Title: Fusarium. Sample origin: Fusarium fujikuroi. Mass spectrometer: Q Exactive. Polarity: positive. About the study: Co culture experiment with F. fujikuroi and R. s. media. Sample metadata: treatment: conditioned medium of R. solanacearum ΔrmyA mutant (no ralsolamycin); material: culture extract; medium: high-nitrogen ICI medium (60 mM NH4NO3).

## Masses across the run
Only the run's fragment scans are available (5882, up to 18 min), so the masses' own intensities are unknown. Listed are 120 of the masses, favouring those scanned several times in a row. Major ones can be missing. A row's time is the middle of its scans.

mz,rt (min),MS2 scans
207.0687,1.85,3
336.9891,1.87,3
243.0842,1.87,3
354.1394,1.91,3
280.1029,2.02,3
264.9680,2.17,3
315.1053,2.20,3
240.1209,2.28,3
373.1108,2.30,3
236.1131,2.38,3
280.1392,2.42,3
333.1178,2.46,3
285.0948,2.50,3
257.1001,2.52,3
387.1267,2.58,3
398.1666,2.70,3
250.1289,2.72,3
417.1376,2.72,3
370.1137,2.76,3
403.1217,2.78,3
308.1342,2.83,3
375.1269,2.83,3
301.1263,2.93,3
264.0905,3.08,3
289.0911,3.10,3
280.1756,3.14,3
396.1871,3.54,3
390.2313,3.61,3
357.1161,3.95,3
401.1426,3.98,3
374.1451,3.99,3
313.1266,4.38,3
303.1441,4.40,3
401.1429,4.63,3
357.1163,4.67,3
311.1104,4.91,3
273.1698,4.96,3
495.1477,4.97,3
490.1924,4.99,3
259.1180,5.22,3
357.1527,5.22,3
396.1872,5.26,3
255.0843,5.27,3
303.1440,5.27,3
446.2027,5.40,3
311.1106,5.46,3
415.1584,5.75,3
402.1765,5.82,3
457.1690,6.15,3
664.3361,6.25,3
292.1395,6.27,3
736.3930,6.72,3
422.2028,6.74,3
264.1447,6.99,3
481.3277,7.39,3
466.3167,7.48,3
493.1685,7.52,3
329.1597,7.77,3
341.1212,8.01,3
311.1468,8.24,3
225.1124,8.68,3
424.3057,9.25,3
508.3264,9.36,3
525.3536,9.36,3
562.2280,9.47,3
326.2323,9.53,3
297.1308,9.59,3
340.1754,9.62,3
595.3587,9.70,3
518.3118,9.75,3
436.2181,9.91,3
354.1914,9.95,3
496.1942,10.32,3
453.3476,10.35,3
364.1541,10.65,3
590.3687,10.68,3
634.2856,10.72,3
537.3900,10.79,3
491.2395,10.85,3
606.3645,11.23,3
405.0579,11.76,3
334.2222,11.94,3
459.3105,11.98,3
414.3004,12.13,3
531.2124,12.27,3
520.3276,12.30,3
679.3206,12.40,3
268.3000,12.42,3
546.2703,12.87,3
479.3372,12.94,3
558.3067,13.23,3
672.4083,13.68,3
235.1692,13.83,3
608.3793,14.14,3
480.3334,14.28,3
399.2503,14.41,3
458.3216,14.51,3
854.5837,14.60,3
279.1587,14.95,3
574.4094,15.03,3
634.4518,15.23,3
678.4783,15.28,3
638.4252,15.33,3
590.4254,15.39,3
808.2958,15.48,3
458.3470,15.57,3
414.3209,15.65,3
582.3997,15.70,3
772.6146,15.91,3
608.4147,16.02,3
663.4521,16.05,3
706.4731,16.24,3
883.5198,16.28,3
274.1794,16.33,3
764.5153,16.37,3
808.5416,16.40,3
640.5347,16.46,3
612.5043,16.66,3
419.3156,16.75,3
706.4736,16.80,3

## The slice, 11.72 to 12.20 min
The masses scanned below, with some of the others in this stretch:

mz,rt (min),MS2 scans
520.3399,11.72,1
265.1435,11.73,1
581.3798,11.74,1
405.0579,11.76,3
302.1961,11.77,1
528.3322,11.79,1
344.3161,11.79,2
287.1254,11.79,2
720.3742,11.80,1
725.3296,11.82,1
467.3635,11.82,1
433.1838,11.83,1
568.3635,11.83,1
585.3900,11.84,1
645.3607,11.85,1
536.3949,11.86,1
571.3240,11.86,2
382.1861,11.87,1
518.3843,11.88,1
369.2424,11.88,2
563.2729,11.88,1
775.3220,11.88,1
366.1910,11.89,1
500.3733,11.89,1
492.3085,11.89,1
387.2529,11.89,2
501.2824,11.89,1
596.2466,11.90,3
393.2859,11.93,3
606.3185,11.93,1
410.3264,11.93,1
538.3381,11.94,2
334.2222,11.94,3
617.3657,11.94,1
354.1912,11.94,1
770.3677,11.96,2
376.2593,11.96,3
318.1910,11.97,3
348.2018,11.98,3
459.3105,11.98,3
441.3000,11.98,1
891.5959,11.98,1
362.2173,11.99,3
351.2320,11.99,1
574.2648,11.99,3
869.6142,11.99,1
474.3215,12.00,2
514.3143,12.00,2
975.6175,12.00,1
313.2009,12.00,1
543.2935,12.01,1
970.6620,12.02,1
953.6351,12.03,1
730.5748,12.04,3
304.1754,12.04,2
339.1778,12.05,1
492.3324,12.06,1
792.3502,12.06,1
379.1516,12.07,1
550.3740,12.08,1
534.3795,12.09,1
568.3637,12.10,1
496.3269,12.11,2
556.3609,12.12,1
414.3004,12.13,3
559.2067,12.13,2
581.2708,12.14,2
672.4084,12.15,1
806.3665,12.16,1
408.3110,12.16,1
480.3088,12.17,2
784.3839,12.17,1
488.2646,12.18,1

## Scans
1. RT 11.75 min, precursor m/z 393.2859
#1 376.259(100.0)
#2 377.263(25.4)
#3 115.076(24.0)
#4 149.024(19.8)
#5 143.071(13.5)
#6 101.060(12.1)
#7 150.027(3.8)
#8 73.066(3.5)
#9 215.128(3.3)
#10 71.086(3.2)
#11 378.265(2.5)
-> Ion formula probably C21H37N4O3+.
Annotated peaks:
- 101.060 C5H9O2+
- 115.076 C6H11O2+
- 149.024 C8H5O3+
- 376.259 C21H34N3O3+ (NH3 lost)
Candidates for C21H33N3O3 [M+NH4]+, with the chance of each:
- CC(C)(C)C(=O)Nc1cc(NC(=O)C(C)(C)C)cc(NC(=O)C(C)(C)C)c1 0.25
- none of these 0.75

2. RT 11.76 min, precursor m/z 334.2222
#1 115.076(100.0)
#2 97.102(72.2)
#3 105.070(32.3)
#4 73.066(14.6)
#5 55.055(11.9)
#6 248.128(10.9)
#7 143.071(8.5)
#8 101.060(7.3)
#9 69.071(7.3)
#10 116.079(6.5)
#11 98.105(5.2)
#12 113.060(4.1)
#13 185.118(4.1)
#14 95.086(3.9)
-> Ion C16H32NO6+, likely [M+NH4]+ of C16H28O6; structure open.
Annotated peaks:
- 55.055 C4H7+
- 69.071 C5H9+
- 73.066 C4H9O+
- 97.102 C7H13+
- 101.060 C5H9O2+
- 105.070 C8H9+
- 113.060 C6H9O2+
- 115.076 C6H11O2+
- 185.118 C10H17O3+

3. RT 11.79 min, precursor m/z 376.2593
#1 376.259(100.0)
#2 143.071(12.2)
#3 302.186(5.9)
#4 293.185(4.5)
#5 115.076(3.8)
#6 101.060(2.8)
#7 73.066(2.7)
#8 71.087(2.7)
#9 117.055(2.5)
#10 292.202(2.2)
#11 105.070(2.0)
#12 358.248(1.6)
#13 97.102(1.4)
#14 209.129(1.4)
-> Tentatively CC(C)(C)C(=O)Nc1cc(NC(=O)C(C)(C)C)cc(NC(=O)C(C)(C)C)c1 or a related isomer (C21H33N3O3, [M+H]+).
Annotated peaks:
- 71.087 C5H11+
- 73.066 C4H9O+
- 97.102 C7H13+
- 101.060 C5H9O2+
- 105.070 C8H9+
- 115.076 C6H11O2+
- 117.055 C5H9O3+
- 209.129 C11H17N2O2+
- 292.202 C16H26N3O2+ (C5H8O lost)
- 293.185 C16H25N2O3+ (C5H9N lost)
- 302.186 C17H24N3O2+ (C4H10O lost)
- 358.248 C21H32N3O2+ (H2O lost)
- 376.259 C21H34N3O3+ (precursor)
Candidates for C21H33N3O3 [M+H]+, with the chance of each:
- CC(C)(C)C(=O)Nc1cc(NC(=O)C(C)(C)C)cc(NC(=O)C(C)(C)C)c1 0.34
- none of these 0.66

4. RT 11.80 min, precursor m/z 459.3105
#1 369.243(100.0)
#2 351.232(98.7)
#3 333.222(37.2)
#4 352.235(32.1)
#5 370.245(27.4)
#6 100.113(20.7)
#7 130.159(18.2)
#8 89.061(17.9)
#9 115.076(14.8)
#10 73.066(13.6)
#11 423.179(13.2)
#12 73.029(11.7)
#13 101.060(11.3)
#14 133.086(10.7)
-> Ion formula probably C28H43O5+.

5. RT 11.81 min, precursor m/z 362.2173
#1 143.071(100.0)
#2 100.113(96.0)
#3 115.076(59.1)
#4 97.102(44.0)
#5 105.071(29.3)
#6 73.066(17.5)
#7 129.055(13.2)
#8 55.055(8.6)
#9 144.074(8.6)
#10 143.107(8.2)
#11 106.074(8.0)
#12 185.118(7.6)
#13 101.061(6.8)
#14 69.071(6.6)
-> Ion formula C17H32NO7+; adduct and structure open.
Annotated peaks:
- 55.055 C4H7+
- 69.071 C5H9+
- 73.066 C4H9O+
- 97.102 C7H13+
- 101.061 C5H9O2+
- 105.071 C8H9+
- 115.076 C6H11O2+
- 129.055 C6H9O3+
- 143.107 C8H15O2+
- 185.118 C10H17O3+

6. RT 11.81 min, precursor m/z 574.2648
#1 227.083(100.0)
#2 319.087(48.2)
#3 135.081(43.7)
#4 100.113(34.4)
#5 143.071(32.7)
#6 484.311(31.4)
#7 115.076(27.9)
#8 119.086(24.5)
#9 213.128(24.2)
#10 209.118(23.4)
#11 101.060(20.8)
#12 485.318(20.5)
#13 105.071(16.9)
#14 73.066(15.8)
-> By mass alone: 119.086 C9H11+, 105.071 C8H9+, 100.113 C6H14N+, 73.066 C4H9O+. No confident formula. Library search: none.

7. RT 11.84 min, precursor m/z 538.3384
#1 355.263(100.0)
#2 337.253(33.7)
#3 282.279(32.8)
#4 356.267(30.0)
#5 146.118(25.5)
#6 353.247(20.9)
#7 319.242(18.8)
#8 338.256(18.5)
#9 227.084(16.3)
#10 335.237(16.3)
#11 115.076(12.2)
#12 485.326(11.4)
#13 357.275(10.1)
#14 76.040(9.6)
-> Ion formula probably C29H48NO8+.
Annotated peaks:
- 76.040 C2H6NO2+
- 115.076 C6H11O2+
- 146.118 C7H16NO2+
- 282.279 C18H36NO+
- 338.256 C16H36NO6+
- 355.263 C24H35O2+

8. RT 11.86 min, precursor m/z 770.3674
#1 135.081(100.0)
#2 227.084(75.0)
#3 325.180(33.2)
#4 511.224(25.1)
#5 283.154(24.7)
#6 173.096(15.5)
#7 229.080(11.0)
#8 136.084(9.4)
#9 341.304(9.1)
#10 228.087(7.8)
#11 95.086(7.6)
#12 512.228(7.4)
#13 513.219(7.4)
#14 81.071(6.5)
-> By mass alone: 95.086 C7H11+, 81.071 C6H9+. No confident formula. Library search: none.

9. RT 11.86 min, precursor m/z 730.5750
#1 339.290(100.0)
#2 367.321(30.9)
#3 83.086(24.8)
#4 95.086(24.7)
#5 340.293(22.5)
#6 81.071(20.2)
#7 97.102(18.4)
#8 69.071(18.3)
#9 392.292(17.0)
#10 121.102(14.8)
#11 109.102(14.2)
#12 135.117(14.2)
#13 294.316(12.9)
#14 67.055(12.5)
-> Ion formula C41H81NO7P+; adduct and structure open. Likely class: Glycerophospholipids.
Annotated peaks:
- 67.055 C5H7+
- 69.071 C5H9+
- 81.071 C6H9+
- 83.086 C6H11+
- 95.086 C7H11+
- 97.102 C7H13+
- 109.102 C8H13+
- 121.102 C9H13+
- 135.117 C10H15+
- 294.316 C20H40N+
- 339.290 C21H39O3+
- 367.321 C23H43O3+
- 392.292 C20H43NO4P+

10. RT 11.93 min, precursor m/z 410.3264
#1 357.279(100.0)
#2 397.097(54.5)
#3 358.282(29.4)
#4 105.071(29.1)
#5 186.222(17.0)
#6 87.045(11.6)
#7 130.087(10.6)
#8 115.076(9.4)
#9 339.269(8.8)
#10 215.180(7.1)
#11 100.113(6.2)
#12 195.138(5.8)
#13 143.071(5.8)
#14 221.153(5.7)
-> Likely Deoxycholic acid, CC(CCC(=O)O)C1CCC2C3CCC4CC(O)CCC4(C)C3CC(O)C12C or a close isomer (C24H40O4, [M+NH4]+).
Annotated peaks:
- 87.045 C4H7O2+
- 105.071 C8H9+
- 115.076 C6H11O2+
- 186.222 C12H28N+
- 195.138 C12H19O2+
- 215.180 C16H23+
- 221.153 C14H21O2+
- 339.269 C24H35O+
- 357.279 C24H37O2+ (2 H2O + NH3 lost)
Candidates for C24H40O4 [M+NH4]+, with the chance of each:
- Deoxycholic acid, CC(CCC(=O)O)C1CCC2C3CCC4CC(O)CCC4(C)C3CC(O)C12C 0.38
- Hyodeoxycholic acid, CC(CCC(=O)O)C1CCC2C3CC(O)C4CC(O)CCC4(C)C3CCC12C 0.08
- ChenoDeoxyCholic acid, CC(CCC(=O)O)C1CCC2C3C(O)CC4CC(O)CCC4(C)C3CCC12C 0.08
- CC(CCC(=O)O)C1CCC2C3CCC4CC(O)CCC4(C)C3C(O)CC12C 0.04
- 11beta,12beta-Dihydroxy-5beta-cholan-24-oic Acid, CC(CCC(=O)O)C1CCC2C3CCC4CCCCC4(C)C3C(O)C(O)C12C 0.04
- none of these 0.38

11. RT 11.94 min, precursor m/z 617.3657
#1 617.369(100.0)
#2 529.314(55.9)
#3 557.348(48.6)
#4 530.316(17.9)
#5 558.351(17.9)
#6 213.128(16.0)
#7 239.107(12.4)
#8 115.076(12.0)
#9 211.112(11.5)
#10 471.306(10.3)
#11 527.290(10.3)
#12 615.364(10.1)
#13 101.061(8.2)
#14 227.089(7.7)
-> Ion formula probably C33H54NaO9+.
Annotated peaks:
- 101.061 C5H9O2+
- 115.076 C6H11O2+
- 211.112 C15H15O+
- 213.128 C15H17O+
- 227.089 C9H16NaO5+
- 239.107 C16H15O2+
- 529.314 C29H46NaO7+ (C4H8O2 lost)
- 557.348 C31H50NaO7+ (C2H4O2 lost)

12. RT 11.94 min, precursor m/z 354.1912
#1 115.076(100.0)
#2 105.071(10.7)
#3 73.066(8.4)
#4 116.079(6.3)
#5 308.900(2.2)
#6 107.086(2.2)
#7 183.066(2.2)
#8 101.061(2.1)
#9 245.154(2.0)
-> Ion C18H28NO6+, likely [M+NH4]+ of C18H24O6; structure open.
Annotated peaks:
- 73.066 C4H9O+
- 105.071 C8H9+
- 115.076 C6H11O2+

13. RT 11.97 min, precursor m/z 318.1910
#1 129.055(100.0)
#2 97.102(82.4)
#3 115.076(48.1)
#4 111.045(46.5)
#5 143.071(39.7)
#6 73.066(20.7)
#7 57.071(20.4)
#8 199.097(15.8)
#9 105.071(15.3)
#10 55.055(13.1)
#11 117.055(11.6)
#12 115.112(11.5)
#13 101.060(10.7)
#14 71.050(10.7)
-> Ion C15H28NO6+, likely [M+NH4]+ of C15H24O6; structure open.
Annotated peaks:
- 55.055 C4H7+
- 57.071 C4H9+
- 71.050 C4H7O+
- 73.066 C4H9O+
- 97.102 C7H13+
- 101.060 C5H9O2+
- 105.071 C8H9+
- 111.045 C6H7O2+
- 115.076 C6H11O2+
- 115.112 C7H15O+
- 117.055 C5H9O3+
- 129.055 C6H9O3+
- 199.097 C10H15O4+

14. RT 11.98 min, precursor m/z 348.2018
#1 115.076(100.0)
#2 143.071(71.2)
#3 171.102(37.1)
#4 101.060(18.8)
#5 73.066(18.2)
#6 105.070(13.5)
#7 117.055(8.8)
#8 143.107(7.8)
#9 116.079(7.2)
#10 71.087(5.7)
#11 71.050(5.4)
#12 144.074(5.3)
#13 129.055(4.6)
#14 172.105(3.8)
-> Ion C16H30NO7+, likely [M+NH4]+ of C16H26O7; structure open.
Annotated peaks:
- 71.050 C4H7O+
- 71.087 C5H11+
- 73.066 C4H9O+
- 101.060 C5H9O2+
- 105.070 C8H9+
- 115.076 C6H11O2+
- 117.055 C5H9O3+
- 129.055 C6H9O3+
- 143.107 C8H15O2+
- 171.102 C9H15O3+

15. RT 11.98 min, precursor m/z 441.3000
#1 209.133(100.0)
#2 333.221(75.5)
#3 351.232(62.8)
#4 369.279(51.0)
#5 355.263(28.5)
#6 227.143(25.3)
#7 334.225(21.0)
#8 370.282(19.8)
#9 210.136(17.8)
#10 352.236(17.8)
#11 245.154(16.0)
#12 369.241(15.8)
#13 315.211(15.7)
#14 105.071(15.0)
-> Ion formula probably C28H41O4+.
Annotated peaks:
- 105.071 C8H9+
- 209.133 C16H17+
- 227.143 C16H19O+
- 245.154 C16H21O2+
- 351.232 C24H31O2+ (C4H10O2 lost)
- 355.263 C24H35O2+ (C4H6O2 lost)
- 369.279 C25H37O2+ (C3H4O2 lost)

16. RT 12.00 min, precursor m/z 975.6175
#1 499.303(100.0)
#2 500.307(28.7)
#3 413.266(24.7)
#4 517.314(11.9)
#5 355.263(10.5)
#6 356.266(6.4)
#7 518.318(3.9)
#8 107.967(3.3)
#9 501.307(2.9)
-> Ion formula C56H88NaO12+; adduct and structure open. Likely class: Steroids and steroid derivatives.
Annotated peaks:
- 413.266 C24H38NaO4+

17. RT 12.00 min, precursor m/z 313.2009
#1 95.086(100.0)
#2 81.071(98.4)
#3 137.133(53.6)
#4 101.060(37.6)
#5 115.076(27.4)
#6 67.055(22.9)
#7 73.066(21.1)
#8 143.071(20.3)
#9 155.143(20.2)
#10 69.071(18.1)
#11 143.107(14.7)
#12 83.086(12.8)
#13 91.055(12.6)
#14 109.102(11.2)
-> Ion C17H29O5+, likely [M+H]+ of C17H28O5; structure open.
Annotated peaks:
- 67.055 C5H7+
- 69.071 C5H9+
- 73.066 C4H9O+
- 81.071 C6H9+
- 83.086 C6H11+
- 91.055 C7H7+
- 95.086 C7H11+
- 101.060 C5H9O2+
- 109.102 C8H13+
- 115.076 C6H11O2+
- 137.133 C10H17+
- 143.107 C8H15O2+
- 155.143 C10H19O+

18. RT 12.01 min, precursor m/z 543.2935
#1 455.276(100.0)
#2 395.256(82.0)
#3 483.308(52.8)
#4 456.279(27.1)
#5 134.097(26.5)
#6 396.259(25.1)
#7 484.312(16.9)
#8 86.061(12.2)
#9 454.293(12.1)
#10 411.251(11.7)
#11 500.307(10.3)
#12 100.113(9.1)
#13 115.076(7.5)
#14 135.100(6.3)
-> Precursor loses C5H8O4 to 411.251. By mass alone: 134.097 C9H12N+, 100.113 C6H14N+, 86.061 C4H8NO+. No confident formula. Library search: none.

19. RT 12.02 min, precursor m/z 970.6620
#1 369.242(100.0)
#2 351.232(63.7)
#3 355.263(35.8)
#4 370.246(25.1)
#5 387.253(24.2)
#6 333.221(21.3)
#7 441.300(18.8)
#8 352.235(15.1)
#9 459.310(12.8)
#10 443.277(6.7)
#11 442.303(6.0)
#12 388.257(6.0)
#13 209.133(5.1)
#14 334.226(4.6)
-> Ion formula C56H92NO12+; adduct and structure open. Another ion of the same compound would help confirm this.
Annotated peaks:
- 209.133 C16H17+
- 333.221 C24H29O+
- 351.232 C24H31O2+
- 355.263 C24H35O2+
- 369.242 C24H33O3+
- 387.253 C24H35O4+
- 441.300 C28H41O4+
- 443.277 C34H35+
- 459.310 C28H43O5+

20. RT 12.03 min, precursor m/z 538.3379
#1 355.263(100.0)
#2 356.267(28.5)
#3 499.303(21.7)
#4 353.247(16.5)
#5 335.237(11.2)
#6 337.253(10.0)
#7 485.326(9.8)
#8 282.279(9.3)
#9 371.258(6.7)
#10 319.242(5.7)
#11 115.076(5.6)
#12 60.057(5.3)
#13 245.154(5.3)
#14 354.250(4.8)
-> Ion formula probably C29H48NO8+.
Annotated peaks:
- 115.076 C6H11O2+
- 245.154 C16H21O2+
- 282.279 C18H36NO+
- 355.263 C24H35O2+
- 371.258 C24H35O3+

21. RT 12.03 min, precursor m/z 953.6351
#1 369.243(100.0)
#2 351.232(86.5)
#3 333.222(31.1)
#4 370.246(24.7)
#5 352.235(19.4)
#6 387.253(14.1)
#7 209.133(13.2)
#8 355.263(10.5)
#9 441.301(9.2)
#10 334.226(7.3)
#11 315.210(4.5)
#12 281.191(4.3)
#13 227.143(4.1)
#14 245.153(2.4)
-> Ion formula C56H89O12+; adduct and structure open. Another ion of the same compound would help confirm this.
Annotated peaks:
- 209.133 C16H17+
- 227.143 C16H19O+
- 281.191 C20H25O+
- 315.210 C24H27+
- 333.222 C24H29O+
- 351.232 C24H31O2+
- 355.263 C24H35O2+
- 369.243 C24H33O3+
- 387.253 C24H35O4+
- 441.301 C28H41O4+

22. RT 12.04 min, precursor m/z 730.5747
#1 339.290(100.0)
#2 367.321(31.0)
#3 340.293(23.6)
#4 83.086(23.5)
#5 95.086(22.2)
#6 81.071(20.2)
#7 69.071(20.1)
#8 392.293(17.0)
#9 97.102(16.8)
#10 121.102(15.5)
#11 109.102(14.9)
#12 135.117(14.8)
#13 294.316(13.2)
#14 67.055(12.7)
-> Ion formula C41H81NO7P+; adduct and structure open. Likely class: Glycerophospholipids.
Annotated peaks:
- 67.055 C5H7+
- 69.071 C5H9+
- 81.071 C6H9+
- 83.086 C6H11+
- 95.086 C7H11+
- 97.102 C7H13+
- 109.102 C8H13+
- 121.102 C9H13+
- 135.117 C10H15+
- 294.316 C20H40N+
- 339.290 C21H39O3+
- 367.321 C23H43O3+
- 392.293 C20H43NO4P+

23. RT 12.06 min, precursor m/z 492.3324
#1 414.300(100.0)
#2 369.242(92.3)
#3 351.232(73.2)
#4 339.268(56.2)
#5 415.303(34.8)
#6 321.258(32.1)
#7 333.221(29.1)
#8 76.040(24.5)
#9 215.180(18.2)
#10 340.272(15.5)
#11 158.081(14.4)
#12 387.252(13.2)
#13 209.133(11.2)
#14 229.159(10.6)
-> Ion C28H46NO6+, likely [M+H]+ of C28H45NO6; structure open.

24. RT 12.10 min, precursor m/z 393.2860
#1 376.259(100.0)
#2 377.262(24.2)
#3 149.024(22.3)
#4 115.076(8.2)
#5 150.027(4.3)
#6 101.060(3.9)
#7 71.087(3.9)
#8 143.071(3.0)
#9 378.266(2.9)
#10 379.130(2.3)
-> Ion formula probably C21H37N4O3+.
Annotated peaks:
- 115.076 C6H11O2+
- 149.024 C8H5O3+
- 376.259 C21H34N3O3+ (NH3 lost)
Candidates for C21H33N3O3 [M+NH4]+, with the chance of each:
- CC(C)(C)C(=O)Nc1cc(NC(=O)C(C)(C)C)cc(NC(=O)C(C)(C)C)c1 0.25
- none of these 0.75

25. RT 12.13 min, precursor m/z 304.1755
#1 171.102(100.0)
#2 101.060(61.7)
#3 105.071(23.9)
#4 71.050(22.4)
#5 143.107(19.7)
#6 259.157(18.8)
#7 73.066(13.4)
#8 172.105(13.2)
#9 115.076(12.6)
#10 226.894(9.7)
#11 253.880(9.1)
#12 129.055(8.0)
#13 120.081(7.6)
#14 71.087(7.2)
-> Ion C14H26NO6+, likely [M+NH4]+ of C14H22O6; structure open.
Annotated peaks:
- 71.050 C4H7O+
- 71.087 C5H11+
- 73.066 C4H9O+
- 101.060 C5H9O2+
- 105.071 C8H9+
- 115.076 C6H11O2+
- 129.055 C6H9O3+
- 143.107 C8H15O2+
- 171.102 C9H15O3+

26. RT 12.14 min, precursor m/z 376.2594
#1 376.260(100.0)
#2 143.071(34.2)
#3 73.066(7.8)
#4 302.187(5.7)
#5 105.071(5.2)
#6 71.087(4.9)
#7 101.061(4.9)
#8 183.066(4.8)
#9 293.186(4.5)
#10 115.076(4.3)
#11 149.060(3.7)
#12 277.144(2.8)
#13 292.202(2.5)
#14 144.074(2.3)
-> Tentatively CC(C)(C)C(=O)Nc1cc(NC(=O)C(C)(C)C)cc(NC(=O)C(C)(C)C)c1 or a related isomer (C21H33N3O3, [M+H]+).
Annotated peaks:
- 71.087 C5H11+
- 73.066 C4H9O+
- 101.061 C5H9O2+
- 105.071 C8H9+
- 115.076 C6H11O2+
- 149.060 C9H9O2+
- 183.066 C7H9N3O3+•
- 292.202 C16H26N3O2+ (C5H8O lost)
- 293.186 C16H25N2O3+ (C5H9N lost)
- 302.187 C17H24N3O2+ (C4H10O lost)
- 376.260 C21H34N3O3+ (precursor)
Candidates for C21H33N3O3 [M+H]+, with the chance of each:
- CC(C)(C)C(=O)Nc1cc(NC(=O)C(C)(C)C)cc(NC(=O)C(C)(C)C)c1 0.34
- none of these 0.66

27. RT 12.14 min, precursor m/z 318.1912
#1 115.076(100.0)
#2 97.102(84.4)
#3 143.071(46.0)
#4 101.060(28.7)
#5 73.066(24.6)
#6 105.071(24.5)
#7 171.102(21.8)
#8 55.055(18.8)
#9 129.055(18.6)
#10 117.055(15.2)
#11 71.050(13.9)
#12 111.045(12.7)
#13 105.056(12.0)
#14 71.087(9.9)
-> Ion C15H28NO6+, likely [M+NH4]+ of C15H24O6; structure open.
Annotated peaks:
- 55.055 C4H7+
- 71.050 C4H7O+
- 71.087 C5H11+
- 73.066 C4H9O+
- 97.102 C7H13+
- 101.060 C5H9O2+
- 105.056 C4H9O3+
- 105.071 C8H9+
- 111.045 C6H7O2+
- 115.076 C6H11O2+
- 117.055 C5H9O3+
- 129.055 C6H9O3+
- 171.102 C9H15O3+

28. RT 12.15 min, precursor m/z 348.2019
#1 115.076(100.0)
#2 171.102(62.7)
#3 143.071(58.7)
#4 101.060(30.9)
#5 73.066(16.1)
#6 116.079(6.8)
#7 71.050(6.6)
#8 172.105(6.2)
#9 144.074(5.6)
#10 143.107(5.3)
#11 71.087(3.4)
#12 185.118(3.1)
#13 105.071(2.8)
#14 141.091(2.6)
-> Ion C16H30NO7+, likely [M+NH4]+ of C16H26O7; structure open.
Annotated peaks:
- 71.050 C4H7O+
- 73.066 C4H9O+
- 101.060 C5H9O2+
- 115.076 C6H11O2+
- 143.107 C8H15O2+
- 171.102 C9H15O3+

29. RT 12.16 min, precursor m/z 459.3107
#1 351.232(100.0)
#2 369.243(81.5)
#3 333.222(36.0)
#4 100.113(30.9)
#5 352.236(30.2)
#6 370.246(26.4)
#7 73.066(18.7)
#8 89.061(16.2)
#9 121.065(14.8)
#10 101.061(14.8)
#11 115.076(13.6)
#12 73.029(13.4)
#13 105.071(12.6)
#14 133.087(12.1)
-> Ion formula probably C28H43O5+. Much of the strong signal is not assigned to this ion.

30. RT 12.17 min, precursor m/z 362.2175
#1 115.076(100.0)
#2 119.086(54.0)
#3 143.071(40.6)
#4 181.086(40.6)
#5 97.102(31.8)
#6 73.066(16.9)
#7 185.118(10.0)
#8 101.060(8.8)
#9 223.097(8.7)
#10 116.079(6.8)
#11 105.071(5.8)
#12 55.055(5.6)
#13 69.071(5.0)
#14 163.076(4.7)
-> Ion C17H32NO7+, likely [M+NH4]+ of C17H28O7; structure open.
Annotated peaks:
- 55.055 C4H7+
- 69.071 C5H9+
- 73.066 C4H9O+
- 97.102 C7H13+
- 101.060 C5H9O2+
- 105.071 C8H9+
- 115.076 C6H11O2+
- 119.086 C9H11+
- 163.076 C10H11O2+
- 181.086 C10H13O3+
- 185.118 C10H17O3+

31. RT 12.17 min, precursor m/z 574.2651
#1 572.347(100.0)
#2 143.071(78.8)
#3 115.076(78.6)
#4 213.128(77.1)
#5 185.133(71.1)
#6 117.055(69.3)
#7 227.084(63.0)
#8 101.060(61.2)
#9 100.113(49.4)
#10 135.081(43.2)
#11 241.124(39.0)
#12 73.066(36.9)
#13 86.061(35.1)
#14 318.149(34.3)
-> Ion formula probably C30H40NO10+. A better scan would help confirm this.
Annotated peaks:
- 73.066 C4H9O+
- 86.061 C4H8NO+
- 100.113 C6H14N+
- 101.060 C5H9O2+
- 115.076 C6H11O2+
- 117.055 C5H9O3+
- 135.081 C9H11O+
- 185.133 C14H17+
- 213.128 C15H17O+
- 241.124 C16H17O2+
- 318.149 C21H20NO2+

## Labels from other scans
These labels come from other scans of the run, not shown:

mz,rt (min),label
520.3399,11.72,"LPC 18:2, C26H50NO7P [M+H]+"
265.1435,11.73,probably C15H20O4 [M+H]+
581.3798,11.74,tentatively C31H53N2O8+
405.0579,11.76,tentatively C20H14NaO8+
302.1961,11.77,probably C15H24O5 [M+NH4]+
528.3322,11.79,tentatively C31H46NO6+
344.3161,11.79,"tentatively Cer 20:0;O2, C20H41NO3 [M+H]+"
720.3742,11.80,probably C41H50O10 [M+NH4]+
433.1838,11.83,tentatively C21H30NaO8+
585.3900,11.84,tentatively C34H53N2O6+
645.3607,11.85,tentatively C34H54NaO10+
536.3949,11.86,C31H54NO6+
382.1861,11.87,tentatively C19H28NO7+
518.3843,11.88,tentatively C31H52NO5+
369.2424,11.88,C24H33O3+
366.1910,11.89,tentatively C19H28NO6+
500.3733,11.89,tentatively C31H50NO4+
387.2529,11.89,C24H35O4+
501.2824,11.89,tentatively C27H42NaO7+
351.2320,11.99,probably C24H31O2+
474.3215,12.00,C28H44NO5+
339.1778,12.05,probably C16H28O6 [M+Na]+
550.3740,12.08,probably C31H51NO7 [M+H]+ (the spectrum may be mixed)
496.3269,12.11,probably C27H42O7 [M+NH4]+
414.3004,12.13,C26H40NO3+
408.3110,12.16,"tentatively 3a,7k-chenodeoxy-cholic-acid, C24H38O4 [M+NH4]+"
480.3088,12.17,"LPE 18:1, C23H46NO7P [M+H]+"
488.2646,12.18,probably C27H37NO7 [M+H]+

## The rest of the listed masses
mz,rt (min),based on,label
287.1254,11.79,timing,probably [M+Na]+ of the molecule that gives 265.1435 (C15H20O4)
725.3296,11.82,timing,probably [M+Na]+ of the molecule that gives 720.3742 (C41H50O10)
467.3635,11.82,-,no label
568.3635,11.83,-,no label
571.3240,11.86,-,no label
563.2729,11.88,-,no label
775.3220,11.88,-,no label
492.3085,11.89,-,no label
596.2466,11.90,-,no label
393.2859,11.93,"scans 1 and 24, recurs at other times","tentatively C21H37N4O3+ (perhaps background, or a peak's tail)"
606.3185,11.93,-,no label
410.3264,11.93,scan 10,"likely Deoxycholic acid or an isomer, C24H40O4 [M+NH4]+"
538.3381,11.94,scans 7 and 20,tentatively C29H48NO8+
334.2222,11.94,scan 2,probably C16H28O6 [M+NH4]+
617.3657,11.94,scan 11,tentatively C33H54NaO9+
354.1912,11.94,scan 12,probably C18H24O6 [M+NH4]+
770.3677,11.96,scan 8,no label
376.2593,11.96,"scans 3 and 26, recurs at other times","tentatively CC(C)(C)C(=O)Nc1cc(NC(=O)C(C)(C)C)cc(NC(=O)C(C)(C)C)c1 or an isomer, C21H33N3O3 [M+H]+, usually a lab contaminant (perhaps background, or a peak's tail)"
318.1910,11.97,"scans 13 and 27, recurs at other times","probably C15H24O6 [M+NH4]+ (perhaps background, or a peak's tail)"
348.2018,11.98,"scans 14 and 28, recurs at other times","probably C16H26O7 [M+NH4]+ (perhaps background, or a peak's tail)"
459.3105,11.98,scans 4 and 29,tentatively C28H43O5+
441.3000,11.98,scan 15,tentatively C28H41O4+
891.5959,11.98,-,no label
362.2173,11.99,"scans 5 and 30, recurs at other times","probably C17H28O7 [M+NH4]+ (perhaps background, or a peak's tail)"
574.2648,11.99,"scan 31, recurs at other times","tentatively C30H40NO10+ (perhaps background, or a peak's tail)"
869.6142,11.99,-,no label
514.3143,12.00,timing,probably [M+Na]+ of the molecule that gives 492.3324 (C28H45NO6)
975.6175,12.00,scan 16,C56H88NaO12+
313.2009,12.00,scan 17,probably C17H28O5 [M+H]+
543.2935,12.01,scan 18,no label
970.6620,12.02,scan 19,probably C56H92NO12+
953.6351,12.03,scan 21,probably C56H89O12+
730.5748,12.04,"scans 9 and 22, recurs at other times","C41H81NO7P+ (perhaps background, or a peak's tail)"
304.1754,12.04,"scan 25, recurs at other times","probably C14H22O6 [M+NH4]+ (perhaps background, or a peak's tail)"
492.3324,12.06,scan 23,probably C28H45NO6 [M+H]+
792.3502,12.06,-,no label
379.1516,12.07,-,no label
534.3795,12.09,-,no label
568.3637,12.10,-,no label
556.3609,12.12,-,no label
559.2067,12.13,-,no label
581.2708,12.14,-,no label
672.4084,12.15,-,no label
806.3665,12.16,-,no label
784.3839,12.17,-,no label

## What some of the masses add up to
- At 11.73 min, 2 masses probably come from one molecule, C15H20O4: 265.1435 [M+H]+ and 287.1254 [M+Na]+.
- At 11.80 min, 2 masses probably come from one molecule, C41H50O10: 720.3742 [M+NH4]+ and 725.3296 [M+Na]+.
- At 12.06 min, 2 masses probably come from one molecule, C28H45NO6: 492.3324 [M+H]+ and 514.3143 [M+Na]+.